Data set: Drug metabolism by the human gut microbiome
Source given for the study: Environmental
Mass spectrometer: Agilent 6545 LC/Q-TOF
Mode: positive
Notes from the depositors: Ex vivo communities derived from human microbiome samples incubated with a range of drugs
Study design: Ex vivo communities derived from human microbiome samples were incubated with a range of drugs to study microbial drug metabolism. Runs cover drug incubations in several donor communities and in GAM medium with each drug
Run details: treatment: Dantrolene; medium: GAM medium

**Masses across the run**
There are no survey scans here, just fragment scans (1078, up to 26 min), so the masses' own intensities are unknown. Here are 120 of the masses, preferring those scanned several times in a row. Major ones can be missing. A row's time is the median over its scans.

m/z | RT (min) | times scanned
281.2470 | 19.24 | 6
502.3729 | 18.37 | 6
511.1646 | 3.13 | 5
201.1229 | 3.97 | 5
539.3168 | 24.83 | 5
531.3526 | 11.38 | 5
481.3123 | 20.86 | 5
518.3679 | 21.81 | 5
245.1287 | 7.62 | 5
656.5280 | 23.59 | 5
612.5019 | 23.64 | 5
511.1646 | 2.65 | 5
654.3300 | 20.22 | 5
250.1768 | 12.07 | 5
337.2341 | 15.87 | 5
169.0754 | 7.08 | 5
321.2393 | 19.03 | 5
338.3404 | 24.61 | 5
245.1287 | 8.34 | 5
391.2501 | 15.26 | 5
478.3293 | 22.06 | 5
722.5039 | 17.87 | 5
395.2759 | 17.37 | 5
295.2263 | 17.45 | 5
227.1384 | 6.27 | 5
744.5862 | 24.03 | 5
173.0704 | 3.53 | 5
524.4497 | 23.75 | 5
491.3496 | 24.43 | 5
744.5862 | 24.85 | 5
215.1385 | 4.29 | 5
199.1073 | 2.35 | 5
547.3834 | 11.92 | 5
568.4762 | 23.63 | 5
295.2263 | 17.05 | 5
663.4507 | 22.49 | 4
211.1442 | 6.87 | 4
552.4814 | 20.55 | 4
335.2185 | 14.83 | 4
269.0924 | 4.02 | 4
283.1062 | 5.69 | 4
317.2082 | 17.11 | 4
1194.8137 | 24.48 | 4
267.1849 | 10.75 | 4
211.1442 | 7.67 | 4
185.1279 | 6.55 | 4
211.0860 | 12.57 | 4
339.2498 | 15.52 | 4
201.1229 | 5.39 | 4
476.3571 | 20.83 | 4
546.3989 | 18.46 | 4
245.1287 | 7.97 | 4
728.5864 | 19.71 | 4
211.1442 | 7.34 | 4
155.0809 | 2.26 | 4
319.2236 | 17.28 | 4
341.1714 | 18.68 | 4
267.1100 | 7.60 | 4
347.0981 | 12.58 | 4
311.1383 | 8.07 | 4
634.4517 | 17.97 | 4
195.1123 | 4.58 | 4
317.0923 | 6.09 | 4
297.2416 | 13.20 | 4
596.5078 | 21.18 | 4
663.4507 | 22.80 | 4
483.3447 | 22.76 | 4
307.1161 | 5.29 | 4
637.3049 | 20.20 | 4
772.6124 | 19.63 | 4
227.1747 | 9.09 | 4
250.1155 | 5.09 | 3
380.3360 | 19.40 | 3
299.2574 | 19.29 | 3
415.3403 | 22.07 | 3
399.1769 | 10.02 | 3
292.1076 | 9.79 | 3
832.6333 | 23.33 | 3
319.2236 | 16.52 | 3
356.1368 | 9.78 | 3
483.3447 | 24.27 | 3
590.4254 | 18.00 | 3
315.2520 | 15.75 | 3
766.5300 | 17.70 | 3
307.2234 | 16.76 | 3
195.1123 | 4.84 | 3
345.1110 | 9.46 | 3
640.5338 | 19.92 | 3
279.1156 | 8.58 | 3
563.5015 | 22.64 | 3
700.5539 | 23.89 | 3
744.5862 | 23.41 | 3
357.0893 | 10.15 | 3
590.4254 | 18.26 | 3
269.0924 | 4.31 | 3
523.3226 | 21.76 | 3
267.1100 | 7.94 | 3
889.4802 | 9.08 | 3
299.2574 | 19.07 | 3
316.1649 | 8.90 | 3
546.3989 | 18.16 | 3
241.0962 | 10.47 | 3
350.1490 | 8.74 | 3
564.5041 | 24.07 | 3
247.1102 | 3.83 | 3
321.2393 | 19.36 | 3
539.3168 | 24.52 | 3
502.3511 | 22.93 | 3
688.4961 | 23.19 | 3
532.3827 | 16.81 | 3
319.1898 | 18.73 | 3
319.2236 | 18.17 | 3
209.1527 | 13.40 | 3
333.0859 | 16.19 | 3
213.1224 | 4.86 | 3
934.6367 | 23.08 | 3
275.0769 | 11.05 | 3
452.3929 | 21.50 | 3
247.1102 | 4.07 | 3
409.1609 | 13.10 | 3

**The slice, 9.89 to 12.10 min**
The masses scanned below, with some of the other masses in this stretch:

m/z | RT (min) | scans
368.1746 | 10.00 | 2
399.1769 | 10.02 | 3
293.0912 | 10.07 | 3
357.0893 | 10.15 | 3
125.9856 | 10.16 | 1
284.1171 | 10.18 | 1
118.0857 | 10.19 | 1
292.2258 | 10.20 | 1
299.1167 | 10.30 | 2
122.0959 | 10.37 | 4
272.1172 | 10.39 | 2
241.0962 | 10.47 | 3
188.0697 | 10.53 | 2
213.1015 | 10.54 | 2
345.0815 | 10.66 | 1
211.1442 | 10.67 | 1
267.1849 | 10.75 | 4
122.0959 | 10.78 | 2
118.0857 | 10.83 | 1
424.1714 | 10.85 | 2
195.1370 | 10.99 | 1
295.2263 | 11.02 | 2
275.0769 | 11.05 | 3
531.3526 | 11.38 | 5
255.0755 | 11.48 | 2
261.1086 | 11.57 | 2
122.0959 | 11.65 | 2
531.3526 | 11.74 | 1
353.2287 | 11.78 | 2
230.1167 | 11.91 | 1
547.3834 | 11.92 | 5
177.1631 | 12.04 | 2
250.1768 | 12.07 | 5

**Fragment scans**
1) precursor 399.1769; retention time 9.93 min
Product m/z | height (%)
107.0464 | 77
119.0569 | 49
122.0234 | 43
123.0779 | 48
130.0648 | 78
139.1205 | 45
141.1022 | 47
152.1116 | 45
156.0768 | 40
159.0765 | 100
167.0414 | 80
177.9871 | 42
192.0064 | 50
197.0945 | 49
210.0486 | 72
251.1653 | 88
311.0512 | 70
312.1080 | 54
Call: Best ion formula, uncertain: C21H28NaO6+. Another ion of the same compound would help confirm this.

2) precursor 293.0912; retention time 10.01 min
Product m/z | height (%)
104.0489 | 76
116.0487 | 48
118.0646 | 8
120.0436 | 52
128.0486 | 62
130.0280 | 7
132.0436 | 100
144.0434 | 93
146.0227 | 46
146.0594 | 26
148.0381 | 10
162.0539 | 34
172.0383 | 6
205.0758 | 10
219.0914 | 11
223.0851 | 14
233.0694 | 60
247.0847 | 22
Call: C17H13N2O3+; most likely C17H12N2O3 as [M+H]+. No structure assigned. Estimated probability 0.94.
Assigned peaks:
  104.0489 C7H6N+
  116.0487 C8H6N+
  118.0646 C8H8N+
  120.0436 C7H6NO+
  128.0486 C9H6N+
  132.0436 C8H6NO+
  144.0434 C9H6NO+
  146.0594 C9H8NO+
  148.0381 C8H6NO2+
  162.0539 C9H8NO2+
  172.0383 C10H6NO2+
  205.0758 C14H9N2+ (loss of C3H4O3)
  219.0914 C15H11N2+ (loss of C2H2O3)
  223.0851 C14H11N2O+ (loss of C3H2O2)
  233.0694 C15H9N2O+ (loss of C2H4O2)
  247.0847 C16H11N2O+ (loss of CH2O2)
Ranked candidates for C17H12N2O3 [M+H]+:
  O=C1CC2(O)c3ccccc3N3C(=O)c4ccccc4N1C32, p=30%
  O=C1C2ON=C(c3ccccc3)C2C(=O)N1c1ccccc1, p=4%
  other, p=66%

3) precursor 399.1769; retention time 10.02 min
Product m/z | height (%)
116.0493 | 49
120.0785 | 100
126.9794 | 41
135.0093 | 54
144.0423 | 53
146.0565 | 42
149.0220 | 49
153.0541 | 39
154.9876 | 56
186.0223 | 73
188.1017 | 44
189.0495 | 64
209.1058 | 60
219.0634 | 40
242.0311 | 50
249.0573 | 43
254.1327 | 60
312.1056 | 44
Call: Best ion formula, uncertain: C21H28NaO6+. Another ion of the same compound would help confirm this. Some main peaks are unassigned, so the spectrum may be mixed.

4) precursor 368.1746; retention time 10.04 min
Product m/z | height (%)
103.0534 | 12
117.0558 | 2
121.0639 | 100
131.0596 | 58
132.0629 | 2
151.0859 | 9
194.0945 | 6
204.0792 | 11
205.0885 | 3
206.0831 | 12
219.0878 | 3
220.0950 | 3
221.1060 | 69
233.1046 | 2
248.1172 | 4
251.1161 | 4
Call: Best ion formula, uncertain: C24H22N3O+. Estimated probability 0.51.
Assigned peaks:
  103.0534 C8H7+
  121.0639 C8H9O+
  131.0596 C8H7N2+
  151.0859 C8H11N2O+
  194.0945 C14H12N+
  204.0792 C15H10N+
  221.1060 C15H13N2+

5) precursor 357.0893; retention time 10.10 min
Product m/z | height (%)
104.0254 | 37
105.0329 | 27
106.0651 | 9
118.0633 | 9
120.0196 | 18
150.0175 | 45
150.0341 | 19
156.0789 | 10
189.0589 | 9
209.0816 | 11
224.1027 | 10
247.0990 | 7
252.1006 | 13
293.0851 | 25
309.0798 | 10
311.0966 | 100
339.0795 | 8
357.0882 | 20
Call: Ranked ion formulas (unconfirmed): C18H17N2O4S+, score 0.40. Fragments with one fitting formula: 106.0651 C7H8N+.

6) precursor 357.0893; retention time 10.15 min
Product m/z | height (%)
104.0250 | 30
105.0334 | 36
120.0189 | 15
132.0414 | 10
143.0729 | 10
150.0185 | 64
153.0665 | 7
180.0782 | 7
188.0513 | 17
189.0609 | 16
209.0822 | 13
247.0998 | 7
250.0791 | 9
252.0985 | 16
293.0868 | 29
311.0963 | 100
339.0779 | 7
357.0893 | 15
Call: Ranked ion formulas (unconfirmed): C18H17N2O4S+, score 0.30.

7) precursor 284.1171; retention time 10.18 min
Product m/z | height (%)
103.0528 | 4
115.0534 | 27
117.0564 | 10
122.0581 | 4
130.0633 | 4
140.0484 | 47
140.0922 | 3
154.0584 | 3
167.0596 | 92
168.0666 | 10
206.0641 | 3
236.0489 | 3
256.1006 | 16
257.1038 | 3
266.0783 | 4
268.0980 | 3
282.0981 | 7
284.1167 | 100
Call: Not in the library, but it fragments like 1-(Quinolin-8-yl)-9H-pyrido[3,4-b]indole (c1cnc2c(-c3nccc4c3[nH]c3ccccc34)cccc2c1) offset by -12.0000 = -C. (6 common, 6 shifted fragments) Likely C19H13N3, observed as [M+H]+. Treat the relationship as a lead only.
Assigned peaks:
  103.0528 C8H7+
  115.0534 C9H7+
  130.0633 C9H8N+
  140.0484 C10H6N+
  167.0596 C11H7N2+
  284.1167 C19H14N3+ precursor

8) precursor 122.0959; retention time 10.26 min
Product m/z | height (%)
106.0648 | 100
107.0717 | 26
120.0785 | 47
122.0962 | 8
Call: Tentatively N,N-Dimethylaniline, CN(C)c1ccccc1 or a related isomer (C8H11N, [M+H]+). Estimated probability 0.58.
Assigned peaks:
  106.0648 C7H8N+ (loss of CH4)
  122.0962 C8H12N+ precursor
Ranked candidates for C8H11N [M+H]+:
  N,N-Dimethylaniline, CN(C)c1ccccc1, p=34%
  2,4,6-Trimethylpyridine, Cc1cc(C)nc(C)c1, p=5%
  other, p=61%

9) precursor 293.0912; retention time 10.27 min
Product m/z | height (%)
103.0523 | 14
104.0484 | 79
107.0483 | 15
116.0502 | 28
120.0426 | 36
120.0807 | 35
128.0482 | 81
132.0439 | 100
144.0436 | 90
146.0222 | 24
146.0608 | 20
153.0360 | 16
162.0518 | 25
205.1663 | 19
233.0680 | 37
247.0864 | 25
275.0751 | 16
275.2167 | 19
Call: C17H13N2O3+; most likely C17H12N2O3 as [M+H]+. No structure assigned. Estimated probability 0.90.
Assigned peaks:
  103.0523 C8H7+
  104.0484 C7H6N+
  107.0483 C7H7O+
  116.0502 C8H6N+
  120.0426 C7H6NO+
  128.0482 C9H6N+
  132.0439 C8H6NO+
  144.0436 C9H6NO+
  233.0680 C15H9N2O+ (loss of C2H4O2)
  247.0864 C16H11N2O+ (loss of CH2O2)
Ranked candidates for C17H12N2O3 [M+H]+:
  O=C1CC2(O)c3ccccc3N3C(=O)c4ccccc4N1C32, p=30%
  O=C1C2ON=C(c3ccccc3)C2C(=O)N1c1ccccc1, p=4%
  other, p=66%

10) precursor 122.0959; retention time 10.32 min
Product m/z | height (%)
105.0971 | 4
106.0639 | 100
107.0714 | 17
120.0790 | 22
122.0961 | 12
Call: Tentatively N,N-Dimethylaniline, CN(C)c1ccccc1 or a related isomer (C8H11N, [M+H]+). Estimated probability 0.58.
Assigned peaks:
  106.0639 C7H8N+ (loss of CH4)
  122.0961 C8H12N+ precursor
Ranked candidates for C8H11N [M+H]+:
  N,N-Dimethylaniline, CN(C)c1ccccc1, p=34%
  2,4,6-Trimethylpyridine, Cc1cc(C)nc(C)c1, p=5%
  other, p=61%

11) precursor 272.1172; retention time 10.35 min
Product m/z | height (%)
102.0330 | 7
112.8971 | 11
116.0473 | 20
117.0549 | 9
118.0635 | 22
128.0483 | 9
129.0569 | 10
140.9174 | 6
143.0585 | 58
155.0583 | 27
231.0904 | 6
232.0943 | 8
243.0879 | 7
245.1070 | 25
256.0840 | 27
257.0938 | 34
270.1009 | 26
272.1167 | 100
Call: C18H14N3+; most likely C18H13N3 as [M+H]+. No structure assigned. Estimated probability 0.85.
Assigned peaks:
  102.0330 C7H4N+
  118.0635 C8H8N+
  128.0483 C9H6N+
  143.0585 C9H7N2+
  155.0583 C10H7N2+
  231.0904 C16H11N2+ (loss of C2H3N)
  245.1070 C17H13N2+ (loss of HCN)
  256.0840 C17H10N3+ (loss of CH4)
  272.1167 C18H14N3+ precursor

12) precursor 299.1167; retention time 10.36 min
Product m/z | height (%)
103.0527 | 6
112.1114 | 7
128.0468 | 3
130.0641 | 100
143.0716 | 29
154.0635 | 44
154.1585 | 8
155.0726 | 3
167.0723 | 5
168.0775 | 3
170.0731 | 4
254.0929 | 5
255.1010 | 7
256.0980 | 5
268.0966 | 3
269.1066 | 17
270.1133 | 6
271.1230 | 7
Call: Best ion formula, uncertain: C20H15N2O+. Estimated probability 0.75.
Assigned peaks:
  103.0527 C8H7+
  130.0641 C9H8N+
  154.0635 C11H8N+
  254.0929 C19H12N+ (loss of CH3NO)
  269.1066 C19H13N2+ (loss of CH2O)
  271.1230 C19H15N2+ (loss of CO)

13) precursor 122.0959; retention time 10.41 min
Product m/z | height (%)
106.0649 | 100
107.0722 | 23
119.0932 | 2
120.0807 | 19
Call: Tentatively N,N-Dimethylaniline, CN(C)c1ccccc1 or a related isomer (C8H11N, [M+H]+). Estimated probability 0.58.
Assigned peaks:
  106.0649 C7H8N+ (loss of CH4)
Ranked candidates for C8H11N [M+H]+:
  N,N-Dimethylaniline, CN(C)c1ccccc1, p=34%
  2,4,6-Trimethylpyridine, Cc1cc(C)nc(C)c1, p=5%
  other, p=61%

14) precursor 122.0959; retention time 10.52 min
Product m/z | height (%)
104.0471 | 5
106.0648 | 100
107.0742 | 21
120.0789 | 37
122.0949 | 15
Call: Tentatively N,N-Dimethylaniline, CN(C)c1ccccc1 or a related isomer (C8H11N, [M+H]+). Estimated probability 0.58.
Assigned peaks:
  106.0648 C7H8N+ (loss of CH4)
  122.0949 C8H12N+ precursor
Ranked candidates for C8H11N [M+H]+:
  N,N-Dimethylaniline, CN(C)c1ccccc1, p=34%
  2,4,6-Trimethylpyridine, Cc1cc(C)nc(C)c1, p=5%
  other, p=61%

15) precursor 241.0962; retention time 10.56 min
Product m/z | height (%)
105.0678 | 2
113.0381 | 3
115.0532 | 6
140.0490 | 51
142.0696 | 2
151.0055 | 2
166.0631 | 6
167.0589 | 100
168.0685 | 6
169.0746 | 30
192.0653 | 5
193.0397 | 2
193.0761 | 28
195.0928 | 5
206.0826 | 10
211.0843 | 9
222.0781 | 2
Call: C14H13N2O2+; most likely C14H12N2O2 as [M+H]+. No structure assigned. Estimated probability 0.99.
Assigned peaks:
  115.0532 C9H7+
  140.0490 C10H6N+
  166.0631 C12H8N+ (loss of C2H5NO2)
  167.0589 C11H7N2+ (loss of C3H6O2)
  169.0746 C11H9N2+ (loss of C3H4O2)
  193.0761 C13H9N2+ (loss of CH4O2)
  211.0843 C13H11N2O+ (loss of CH2O)
Ranked candidates for C14H12N2O2 [M+H]+:
  3-hydroxy-1-(9H-pyrido[3,4-b]indol-1-yl)propan-1-one, O=C(CCO)c1nccc2c1[nH]c1ccccc12 (in silico), p=15%
  other, p=85%

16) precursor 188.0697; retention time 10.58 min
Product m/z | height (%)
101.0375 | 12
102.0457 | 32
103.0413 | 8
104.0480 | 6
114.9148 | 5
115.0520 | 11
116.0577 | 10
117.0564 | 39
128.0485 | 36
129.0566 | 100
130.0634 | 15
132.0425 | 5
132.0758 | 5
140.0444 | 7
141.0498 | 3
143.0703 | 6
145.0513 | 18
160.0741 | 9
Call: The ion is C11H10NO2+. Estimated probability 1.00.
Assigned peaks:
  101.0375 C8H5+ (loss of C3H5NO2)
  128.0485 C9H6N+ (loss of C2H4O2)
  130.0634 C9H8N+ (loss of C2H2O2)
  132.0425 C8H6NO+ (loss of C3H4O)
  160.0741 C10H10NO+ (loss of CO)

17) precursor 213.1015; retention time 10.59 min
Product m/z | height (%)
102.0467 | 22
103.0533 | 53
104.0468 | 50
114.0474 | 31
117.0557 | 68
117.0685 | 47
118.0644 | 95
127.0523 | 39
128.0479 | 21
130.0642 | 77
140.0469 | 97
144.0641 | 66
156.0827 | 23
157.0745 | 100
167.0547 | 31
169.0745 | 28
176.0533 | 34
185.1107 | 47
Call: Best ion formula, uncertain: C13H13N2O+. The call may need more than this one scan. Estimated probability 0.52.
Assigned peaks:
  103.0533 C8H7+
  117.0685 C9H9+ (loss of C4H4N2O)
  118.0644 C8H8N+ (loss of C5H5NO)
  127.0523 C10H7+ (loss of C3H6N2O)
  128.0479 C9H6N+ (loss of C4H7NO)
  130.0642 C9H8N+ (loss of C4H5NO)
  157.0745 C10H9N2+ (loss of C3H4O)
  169.0745 C11H9N2+ (loss of C2H4O)

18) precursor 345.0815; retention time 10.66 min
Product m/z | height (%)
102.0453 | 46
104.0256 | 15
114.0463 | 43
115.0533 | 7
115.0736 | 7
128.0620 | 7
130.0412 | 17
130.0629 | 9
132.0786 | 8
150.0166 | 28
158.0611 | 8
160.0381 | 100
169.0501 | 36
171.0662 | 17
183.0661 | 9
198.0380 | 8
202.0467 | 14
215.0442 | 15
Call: Best ion formula, uncertain: C15H13N4O6+. Estimated probability 0.58.
Assigned peaks:
  115.0533 C9H7+
  160.0381 C9H6NO2+
  169.0501 C9H5N4+
  171.0662 C9H7N4+
  183.0661 C10H7N4+
  198.0380 C8H8NO5+
  215.0442 C11H7N2O3+
Ranked candidates for C15H12N4O6 [M+H]+:
  O=C1CN(N=Cc2ccc(-c3ccc([N+](=O)[O-])cc3)o2)C(=O)N1CO, p=38%
  other, p=62%

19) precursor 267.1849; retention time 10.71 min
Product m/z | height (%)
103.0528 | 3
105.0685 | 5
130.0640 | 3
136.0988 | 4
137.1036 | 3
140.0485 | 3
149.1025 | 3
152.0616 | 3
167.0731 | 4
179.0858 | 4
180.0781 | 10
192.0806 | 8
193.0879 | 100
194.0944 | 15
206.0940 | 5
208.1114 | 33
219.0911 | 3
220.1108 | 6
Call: [M+H]+ of C18H22N2: desipramine, CNCCCN1c2ccccc2CCc2ccccc21, or an isomer much like it. Estimated probability 0.97.
Assigned peaks:
  105.0685 C8H9+
  194.0944 C14H12N+ (loss of C4H11N)
  208.1114 C15H14N+ (loss of C3H9N)
Ranked candidates for C18H22N2 [M+H]+:
  desipramine, CNCCCN1c2ccccc2CCc2ccccc21, p=13%
  other, p=87%

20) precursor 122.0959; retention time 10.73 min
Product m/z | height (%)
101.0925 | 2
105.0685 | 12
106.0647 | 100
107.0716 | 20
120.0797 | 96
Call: C8H12N+; most likely C8H11N as [M+H]+. No structure assigned. Estimated probability 0.84.
Assigned peaks:
  105.0685 C8H9+ (loss of NH3)
  106.0647 C7H8N+ (loss of CH4)
Ranked candidates for C8H11N [M+H]+:
  5-Ethyl-2-methylpyridine, CCc1ccc(C)nc1, p=7%
  2-Ethylaniline, CCc1ccccc1N, p=6%
  N,N-Dimethylaniline, CN(C)c1ccccc1, p=4%
  other, p=83%

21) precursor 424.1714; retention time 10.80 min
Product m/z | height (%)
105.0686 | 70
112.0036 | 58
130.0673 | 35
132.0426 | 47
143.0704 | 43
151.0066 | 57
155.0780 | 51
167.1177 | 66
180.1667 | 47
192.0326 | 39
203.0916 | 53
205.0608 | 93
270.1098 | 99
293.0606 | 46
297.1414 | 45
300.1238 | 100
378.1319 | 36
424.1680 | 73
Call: Fragments with one fitting formula: 112.0036 C4H2NO3+.

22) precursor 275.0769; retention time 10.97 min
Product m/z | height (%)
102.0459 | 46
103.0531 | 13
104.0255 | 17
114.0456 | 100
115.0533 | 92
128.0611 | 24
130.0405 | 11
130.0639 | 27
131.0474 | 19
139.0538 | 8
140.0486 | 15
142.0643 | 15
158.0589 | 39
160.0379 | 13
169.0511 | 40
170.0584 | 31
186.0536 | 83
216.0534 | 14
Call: Tentatively [(E)-[5-(4-nitrophenyl)furan-2-yl]methylideneamino]urea, NC(=O)NN=Cc1ccc(-c2ccc([N+](=O)[O-])cc2)o1 or a related isomer (C12H10N4O4, [M+H]+). Estimated probability 0.51.
Assigned peaks:
  103.0531 C8H7+
  115.0533 C9H7+
  130.0639 C9H8N+
  131.0474 C9H7O+
  140.0486 C10H6N+
  142.0643 C10H8N+
  158.0589 C10H8NO+
  160.0379 C9H6NO2+
  170.0584 C11H8NO+
  186.0536 C11H8NO2+ (loss of CH3N3O2)
Ranked candidates for C12H10N4O4 [M+H]+:
  [(E)-[5-(4-nitrophenyl)furan-2-yl]methylideneamino]urea, NC(=O)NN=Cc1ccc(-c2ccc([N+](=O)[O-])cc2)o1, p=31%
  other, p=69%

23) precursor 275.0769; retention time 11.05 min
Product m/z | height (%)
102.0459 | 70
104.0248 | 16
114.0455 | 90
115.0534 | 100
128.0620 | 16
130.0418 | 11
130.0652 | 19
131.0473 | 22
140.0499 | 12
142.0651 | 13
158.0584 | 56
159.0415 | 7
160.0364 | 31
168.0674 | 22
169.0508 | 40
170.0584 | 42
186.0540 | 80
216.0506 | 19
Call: Tentatively [(E)-[5-(4-nitrophenyl)furan-2-yl]methylideneamino]urea, NC(=O)NN=Cc1ccc(-c2ccc([N+](=O)[O-])cc2)o1 or a related isomer (C12H10N4O4, [M+H]+). Estimated probability 0.51.
Assigned peaks:
  115.0534 C9H7+
  130.0652 C9H8N+
  140.0499 C10H6N+
  142.0651 C10H8N+
  158.0584 C10H8NO+
  169.0508 C9H5N4+
  170.0584 C11H8NO+
  186.0540 C11H8NO2+ (loss of CH3N3O2)
Ranked candidates for C12H10N4O4 [M+H]+:
  [(E)-[5-(4-nitrophenyl)furan-2-yl]methylideneamino]urea, NC(=O)NN=Cc1ccc(-c2ccc([N+](=O)[O-])cc2)o1, p=31%
  other, p=69%

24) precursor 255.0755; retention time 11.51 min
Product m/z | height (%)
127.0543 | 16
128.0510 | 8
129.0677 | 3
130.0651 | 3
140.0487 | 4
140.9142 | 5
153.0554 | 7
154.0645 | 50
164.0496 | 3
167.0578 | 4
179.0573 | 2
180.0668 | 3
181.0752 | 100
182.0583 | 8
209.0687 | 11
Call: C14H11N2O3+; most likely C14H10N2O3 as [M+H]+. No structure assigned. Estimated probability 0.98.
Assigned peaks:
  127.0543 C10H7+
  140.0487 C10H6N+
  154.0645 C11H8N+
  181.0752 C12H9N2+ (loss of C2H2O3)
  182.0583 C12H8NO+ (loss of C2H3NO2)
  209.0687 C13H9N2O+ (loss of CH2O2)
Ranked candidates for C14H10N2O3 [M+H]+:
  4-oxo-7-pyrrol-1-yl-1H-quinoline-3-carboxylic acid, O=C(O)c1c[nH]c2cc(-n3cccc3)ccc2c1=O, p=16%
  4-oxo-2-(1H-pyrrol-2-yl)-3H-quinoline-3-carboxylic acid, O=C(O)C1C(=O)c2ccccc2N=C1c1ccc[nH]1, p=13%
  1-oxo-4-(1H-pyrrol-2-yl)-2H-isoquinoline-3-carboxylic acid, O=C(O)c1[nH]c(=O)c2ccccc2c1-c1ccc[nH]1, p=5%
  2-oxo-7-pyrrol-1-yl-1H-quinoline-3-carboxylic acid, O=C(O)c1cc2ccc(-n3cccc3)cc2[nH]c1=O, p=4%
  O=C1Nc2ccccc2C1=Cc1cc(C(=O)O)c[nH]1, p=3%
  other, p=59%

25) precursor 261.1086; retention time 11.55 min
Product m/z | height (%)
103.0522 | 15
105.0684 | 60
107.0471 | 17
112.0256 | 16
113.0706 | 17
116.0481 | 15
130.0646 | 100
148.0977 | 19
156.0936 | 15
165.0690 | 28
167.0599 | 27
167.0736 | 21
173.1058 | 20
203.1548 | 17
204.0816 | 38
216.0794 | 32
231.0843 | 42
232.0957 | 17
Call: Fragments with one fitting formula: 130.0646 C9H8N+, 113.0706 C5H9N2O+. Commonly read as 130.0646 (indole methylene), though other structures fit.

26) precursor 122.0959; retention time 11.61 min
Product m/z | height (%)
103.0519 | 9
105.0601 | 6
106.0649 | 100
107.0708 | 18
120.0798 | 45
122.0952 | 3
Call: Tentatively N,N-Dimethylaniline, CN(C)c1ccccc1 or a related isomer (C8H11N, [M+H]+). Estimated probability 0.57. Class: Pyridines and derivatives.
Assigned peaks:
  106.0649 C7H8N+ (loss of CH4)
  122.0952 C8H12N+ precursor
Ranked candidates for C8H11N [M+H]+:
  N,N-Dimethylaniline, CN(C)c1ccccc1, p=33%
  2,4,6-Trimethylpyridine, Cc1cc(C)nc(C)c1, p=5%
  other, p=62%

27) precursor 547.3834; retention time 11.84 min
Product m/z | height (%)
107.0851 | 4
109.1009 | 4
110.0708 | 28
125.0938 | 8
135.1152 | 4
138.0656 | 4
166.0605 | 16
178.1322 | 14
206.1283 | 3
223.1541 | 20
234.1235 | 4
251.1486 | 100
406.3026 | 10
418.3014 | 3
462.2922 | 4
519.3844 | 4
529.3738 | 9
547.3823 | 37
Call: Best ion formula, uncertain: C30H51N4O5+. Estimated probability 0.88.
Assigned peaks:
  107.0851 C8H11+
  110.0708 C5H8N3+
  135.1152 C10H15+
  138.0656 C6H8N3O+
  166.0605 C7H8N3O2+
  178.1322 C10H16N3+
  234.1235 C12H16N3O2+
  251.1486 C12H19N4O2+
  406.3026 C23H40N3O3+
  462.2922 C25H40N3O5+ (loss of C5H11N)
  529.3738 C30H49N4O4+ (loss of H2O)
  547.3823 C30H51N4O5+ precursor

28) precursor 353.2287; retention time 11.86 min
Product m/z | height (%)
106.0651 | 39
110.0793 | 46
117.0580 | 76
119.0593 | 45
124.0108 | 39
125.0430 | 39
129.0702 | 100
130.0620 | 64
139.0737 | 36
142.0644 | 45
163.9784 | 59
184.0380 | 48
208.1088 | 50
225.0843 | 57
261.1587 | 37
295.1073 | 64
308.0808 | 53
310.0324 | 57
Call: Ranked ion formulas (unconfirmed): C15H33N2O7+, score 0.14. Fragments with one fitting formula: 142.0644 C10H8N+, 129.0702 C10H9+, 106.0651 C7H8N+.

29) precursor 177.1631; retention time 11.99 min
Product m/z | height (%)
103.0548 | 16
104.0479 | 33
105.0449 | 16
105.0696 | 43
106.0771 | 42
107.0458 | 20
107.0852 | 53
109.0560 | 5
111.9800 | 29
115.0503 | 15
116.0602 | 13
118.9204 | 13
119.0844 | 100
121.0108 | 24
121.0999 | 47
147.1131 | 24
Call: Best ion formula, uncertain: C13H21+. This scan alone may not settle the call. Estimated probability 0.79.
Assigned peaks:
  105.0696 C8H9+ (loss of C5H12)
  107.0852 C8H11+ (loss of C5H10)
  119.0844 C9H11+ (loss of C4H10)
  121.0999 C9H13+ (loss of C4H8)

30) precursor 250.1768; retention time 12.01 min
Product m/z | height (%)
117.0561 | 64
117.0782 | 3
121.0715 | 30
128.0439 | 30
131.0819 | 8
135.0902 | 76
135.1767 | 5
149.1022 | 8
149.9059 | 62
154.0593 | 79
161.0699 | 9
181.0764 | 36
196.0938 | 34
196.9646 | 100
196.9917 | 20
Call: Best ion formula, uncertain: C13H25NNaO2+. Another ion of the same compound would help confirm this. Some main peaks are unassigned, so the spectrum may be mixed.

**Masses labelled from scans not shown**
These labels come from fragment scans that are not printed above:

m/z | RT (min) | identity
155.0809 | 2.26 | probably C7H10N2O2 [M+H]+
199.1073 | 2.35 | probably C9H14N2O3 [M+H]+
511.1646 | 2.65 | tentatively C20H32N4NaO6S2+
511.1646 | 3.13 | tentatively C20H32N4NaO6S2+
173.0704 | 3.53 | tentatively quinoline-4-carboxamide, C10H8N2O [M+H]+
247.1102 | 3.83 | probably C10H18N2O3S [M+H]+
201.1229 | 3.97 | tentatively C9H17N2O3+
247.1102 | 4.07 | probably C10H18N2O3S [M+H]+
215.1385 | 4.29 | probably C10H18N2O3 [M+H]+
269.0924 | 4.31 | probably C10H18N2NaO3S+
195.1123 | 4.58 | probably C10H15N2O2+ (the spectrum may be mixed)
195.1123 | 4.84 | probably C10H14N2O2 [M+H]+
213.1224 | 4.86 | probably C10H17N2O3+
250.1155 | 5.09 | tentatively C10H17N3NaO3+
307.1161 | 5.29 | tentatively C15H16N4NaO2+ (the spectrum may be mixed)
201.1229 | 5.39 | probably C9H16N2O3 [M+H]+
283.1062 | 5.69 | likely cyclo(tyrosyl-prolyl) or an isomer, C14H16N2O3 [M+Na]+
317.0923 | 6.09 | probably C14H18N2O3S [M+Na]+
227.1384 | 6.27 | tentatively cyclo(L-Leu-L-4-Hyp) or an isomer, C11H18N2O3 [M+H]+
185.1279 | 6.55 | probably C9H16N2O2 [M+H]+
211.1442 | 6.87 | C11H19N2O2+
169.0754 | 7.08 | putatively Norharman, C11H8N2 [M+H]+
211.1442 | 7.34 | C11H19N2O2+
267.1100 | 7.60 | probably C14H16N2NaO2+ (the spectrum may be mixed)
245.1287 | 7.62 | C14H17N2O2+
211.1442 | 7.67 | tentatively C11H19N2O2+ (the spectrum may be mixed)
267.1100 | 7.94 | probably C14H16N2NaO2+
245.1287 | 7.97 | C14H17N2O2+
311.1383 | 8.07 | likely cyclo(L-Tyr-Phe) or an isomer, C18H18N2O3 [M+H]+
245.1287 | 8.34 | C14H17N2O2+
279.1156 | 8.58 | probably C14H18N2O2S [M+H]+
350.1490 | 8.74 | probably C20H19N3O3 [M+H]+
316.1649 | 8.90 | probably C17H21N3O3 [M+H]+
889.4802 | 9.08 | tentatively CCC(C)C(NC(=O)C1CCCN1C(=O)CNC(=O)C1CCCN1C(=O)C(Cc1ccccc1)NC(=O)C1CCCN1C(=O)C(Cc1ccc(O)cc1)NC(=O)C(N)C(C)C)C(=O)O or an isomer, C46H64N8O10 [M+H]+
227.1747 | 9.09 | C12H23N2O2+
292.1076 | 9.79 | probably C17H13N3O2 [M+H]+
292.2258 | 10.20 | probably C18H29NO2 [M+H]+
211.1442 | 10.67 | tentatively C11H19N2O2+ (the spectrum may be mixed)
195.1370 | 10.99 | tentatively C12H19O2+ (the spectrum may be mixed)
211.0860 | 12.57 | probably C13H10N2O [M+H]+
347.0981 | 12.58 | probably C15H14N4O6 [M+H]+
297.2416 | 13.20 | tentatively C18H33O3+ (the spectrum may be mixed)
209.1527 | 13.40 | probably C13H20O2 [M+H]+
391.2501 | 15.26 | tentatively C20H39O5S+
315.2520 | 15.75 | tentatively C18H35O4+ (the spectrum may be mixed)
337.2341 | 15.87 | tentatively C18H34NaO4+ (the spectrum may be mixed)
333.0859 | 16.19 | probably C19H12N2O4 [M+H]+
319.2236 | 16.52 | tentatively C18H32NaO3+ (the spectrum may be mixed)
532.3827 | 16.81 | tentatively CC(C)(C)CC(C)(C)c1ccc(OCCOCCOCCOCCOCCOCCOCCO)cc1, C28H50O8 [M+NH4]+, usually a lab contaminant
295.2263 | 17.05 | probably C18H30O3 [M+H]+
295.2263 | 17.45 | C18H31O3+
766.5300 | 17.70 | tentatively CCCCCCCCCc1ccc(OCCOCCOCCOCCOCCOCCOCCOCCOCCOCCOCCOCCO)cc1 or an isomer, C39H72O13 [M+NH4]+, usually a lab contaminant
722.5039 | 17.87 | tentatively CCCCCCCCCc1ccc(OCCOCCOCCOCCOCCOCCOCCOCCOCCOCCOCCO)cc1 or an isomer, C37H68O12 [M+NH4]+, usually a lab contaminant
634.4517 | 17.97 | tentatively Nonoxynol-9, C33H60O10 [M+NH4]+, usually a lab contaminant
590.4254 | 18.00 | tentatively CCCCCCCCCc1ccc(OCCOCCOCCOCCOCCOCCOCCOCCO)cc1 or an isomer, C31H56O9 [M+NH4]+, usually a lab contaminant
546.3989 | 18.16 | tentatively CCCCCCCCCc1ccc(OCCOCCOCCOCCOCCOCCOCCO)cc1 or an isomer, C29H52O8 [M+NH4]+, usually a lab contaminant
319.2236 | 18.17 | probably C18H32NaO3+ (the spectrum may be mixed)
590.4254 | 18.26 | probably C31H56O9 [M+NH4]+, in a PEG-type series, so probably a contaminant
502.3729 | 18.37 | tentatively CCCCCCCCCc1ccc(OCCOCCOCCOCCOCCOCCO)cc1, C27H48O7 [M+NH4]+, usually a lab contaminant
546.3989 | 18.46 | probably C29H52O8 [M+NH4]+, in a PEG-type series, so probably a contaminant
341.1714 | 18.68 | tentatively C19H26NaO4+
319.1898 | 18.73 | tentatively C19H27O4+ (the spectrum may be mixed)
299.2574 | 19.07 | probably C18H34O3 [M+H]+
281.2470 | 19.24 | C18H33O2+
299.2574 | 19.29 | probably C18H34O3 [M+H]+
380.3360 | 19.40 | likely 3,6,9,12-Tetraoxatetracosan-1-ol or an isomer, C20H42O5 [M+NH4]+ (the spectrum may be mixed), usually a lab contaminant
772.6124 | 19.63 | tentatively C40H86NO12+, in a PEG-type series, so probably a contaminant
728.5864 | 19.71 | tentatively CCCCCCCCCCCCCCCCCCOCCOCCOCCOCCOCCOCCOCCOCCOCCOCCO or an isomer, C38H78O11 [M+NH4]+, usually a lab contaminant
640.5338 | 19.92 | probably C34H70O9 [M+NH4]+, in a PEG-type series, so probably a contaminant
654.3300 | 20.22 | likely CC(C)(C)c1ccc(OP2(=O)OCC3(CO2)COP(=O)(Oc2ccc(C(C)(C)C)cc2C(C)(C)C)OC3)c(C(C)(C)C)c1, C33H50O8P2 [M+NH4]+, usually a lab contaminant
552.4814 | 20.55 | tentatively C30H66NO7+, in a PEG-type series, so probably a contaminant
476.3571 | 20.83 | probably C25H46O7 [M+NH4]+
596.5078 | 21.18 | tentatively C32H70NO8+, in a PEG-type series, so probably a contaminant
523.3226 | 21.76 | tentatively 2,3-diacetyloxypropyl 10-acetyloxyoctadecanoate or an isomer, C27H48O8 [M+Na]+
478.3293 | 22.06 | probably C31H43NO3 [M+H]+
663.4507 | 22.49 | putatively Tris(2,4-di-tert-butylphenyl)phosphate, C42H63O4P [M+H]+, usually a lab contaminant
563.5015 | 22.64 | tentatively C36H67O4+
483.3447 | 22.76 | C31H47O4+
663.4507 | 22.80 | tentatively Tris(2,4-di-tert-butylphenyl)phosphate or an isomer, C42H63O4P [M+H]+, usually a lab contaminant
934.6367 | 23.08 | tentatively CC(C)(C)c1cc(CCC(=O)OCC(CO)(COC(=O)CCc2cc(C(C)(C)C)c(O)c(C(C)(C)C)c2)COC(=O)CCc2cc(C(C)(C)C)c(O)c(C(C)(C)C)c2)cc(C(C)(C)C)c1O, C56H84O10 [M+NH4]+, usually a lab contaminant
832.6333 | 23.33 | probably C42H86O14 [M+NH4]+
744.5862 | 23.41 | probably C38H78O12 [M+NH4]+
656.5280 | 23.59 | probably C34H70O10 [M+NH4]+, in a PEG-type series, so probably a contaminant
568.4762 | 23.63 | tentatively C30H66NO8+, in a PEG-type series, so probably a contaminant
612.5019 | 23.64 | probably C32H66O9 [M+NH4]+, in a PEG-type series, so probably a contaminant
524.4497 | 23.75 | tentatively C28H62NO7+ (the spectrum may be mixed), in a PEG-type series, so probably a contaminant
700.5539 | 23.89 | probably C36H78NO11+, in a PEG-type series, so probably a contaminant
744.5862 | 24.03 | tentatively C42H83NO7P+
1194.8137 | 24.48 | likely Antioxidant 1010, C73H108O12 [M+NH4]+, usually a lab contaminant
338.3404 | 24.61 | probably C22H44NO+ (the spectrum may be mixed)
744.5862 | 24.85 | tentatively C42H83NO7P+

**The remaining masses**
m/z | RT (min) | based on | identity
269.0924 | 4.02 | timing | probably [M+Na]+ of the molecule that gives 247.1102 (C10H18N2O3S)
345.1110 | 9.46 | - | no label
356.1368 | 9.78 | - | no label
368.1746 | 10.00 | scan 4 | tentatively C24H22N3O+
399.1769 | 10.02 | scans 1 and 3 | tentatively C21H28NaO6+
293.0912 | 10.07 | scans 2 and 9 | probably C17H12N2O3 [M+H]+
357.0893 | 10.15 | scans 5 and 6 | no label
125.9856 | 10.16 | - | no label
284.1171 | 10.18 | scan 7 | probably C19H13N3 [M+H]+
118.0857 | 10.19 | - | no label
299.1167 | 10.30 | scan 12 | tentatively C20H15N2O+
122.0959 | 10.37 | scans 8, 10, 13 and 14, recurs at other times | tentatively N,N-Dimethylaniline or an isomer, C8H11N [M+H]+, usually a lab contaminant (perhaps background, or a peak's tail)
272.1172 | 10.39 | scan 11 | probably C18H13N3 [M+H]+
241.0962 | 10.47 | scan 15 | probably C14H12N2O2 [M+H]+
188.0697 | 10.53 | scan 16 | C11H10NO2+
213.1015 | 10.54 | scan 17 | tentatively C13H13N2O+
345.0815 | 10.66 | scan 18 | tentatively C15H13N4O6+
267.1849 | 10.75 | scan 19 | desipramine or an isomer, C18H22N2 [M+H]+
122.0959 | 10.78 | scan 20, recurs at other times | probably C8H11N [M+H]+ (perhaps background, or a peak's tail)
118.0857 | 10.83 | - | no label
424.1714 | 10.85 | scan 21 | no label
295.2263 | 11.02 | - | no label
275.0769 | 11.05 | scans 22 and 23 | tentatively [(E)-[5-(4-nitrophenyl)furan-2-yl]methylideneamino]urea or an isomer, C12H10N4O4 [M+H]+
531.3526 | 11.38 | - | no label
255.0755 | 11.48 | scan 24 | probably C14H10N2O3 [M+H]+
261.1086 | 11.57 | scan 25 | no label
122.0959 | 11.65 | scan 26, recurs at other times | tentatively N,N-Dimethylaniline or an isomer, C8H11N [M+H]+, usually a lab contaminant (perhaps background, or a peak's tail)
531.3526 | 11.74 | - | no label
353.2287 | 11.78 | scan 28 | no label
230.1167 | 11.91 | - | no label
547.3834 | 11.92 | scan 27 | tentatively C30H51N4O5+
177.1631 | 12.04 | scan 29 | tentatively C13H21+
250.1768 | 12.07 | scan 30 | tentatively C13H25NNaO2+ (the spectrum may be mixed)
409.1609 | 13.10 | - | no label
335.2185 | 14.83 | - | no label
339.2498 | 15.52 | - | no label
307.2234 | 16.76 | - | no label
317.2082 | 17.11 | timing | probably [M+Na]+ of the molecule that gives 295.2263 (C18H30O3)
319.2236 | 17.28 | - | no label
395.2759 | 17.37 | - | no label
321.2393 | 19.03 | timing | probably [M+Na]+ of the molecule that gives 299.2574 (C18H34O3)
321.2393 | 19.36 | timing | probably [M+Na]+ of the molecule that gives 299.2574 (C18H34O3)
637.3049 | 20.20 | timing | probably [M+H]+ of the molecule that gives 654.3300 (C33H50O8P2), usually a lab contaminant
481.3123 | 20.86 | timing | probably [M+Na]+ of the molecule that gives 476.3571 (C25H46O7)
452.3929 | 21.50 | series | probably a PEG-type polymer or detergent, in a series 44.026 Da apart in neutral mass
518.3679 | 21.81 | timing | probably [M+NH4]+ of the molecule that gives 523.3226 (C27H48O8)
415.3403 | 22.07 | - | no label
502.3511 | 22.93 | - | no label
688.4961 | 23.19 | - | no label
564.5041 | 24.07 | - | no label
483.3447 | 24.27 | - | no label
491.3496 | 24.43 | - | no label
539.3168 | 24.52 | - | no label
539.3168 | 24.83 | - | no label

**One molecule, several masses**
- At 4.07 min, 2 masses probably come from one molecule, C10H18N2O3S: 247.1102 [M+H]+ and 269.0924 [M+Na]+.
- At 17.05 min, 2 masses probably come from one molecule, C18H30O3: 295.2263 [M+H]+ and 317.2082 [M+Na]+.
- At 19.07 min, 2 masses probably come from one molecule, C18H34O3: 299.2574 [M+H]+ and 321.2393 [M+Na]+.
- At 19.29 min, 2 masses probably come from one molecule, C18H34O3: 299.2574 [M+H]+ and 321.2393 [M+Na]+.
- At 20.22 min, 2 masses probably come from one molecule, likely CC(C)(C)c1ccc(OP2(=O)OCC3(CO2)COP(=O)(Oc2ccc(C(C)(C)C)cc2C(C)(C)C)OC3)c(C(C)(C)C)c1 (C33H50O8P2), usually a lab contaminant: 654.3300 [M+NH4]+ and 637.3049 [M+H]+.
- At 20.83 min, 2 masses probably come from one molecule, C25H46O7: 476.3571 [M+NH4]+ and 481.3123 [M+Na]+.
- At 21.76 min, 2 masses probably come from one molecule, tentatively 2,3-diacetyloxypropyl 10-acetyloxyoctadecanoate or an isomer (C27H48O8): 523.3226 [M+Na]+ and 518.3679 [M+NH4]+.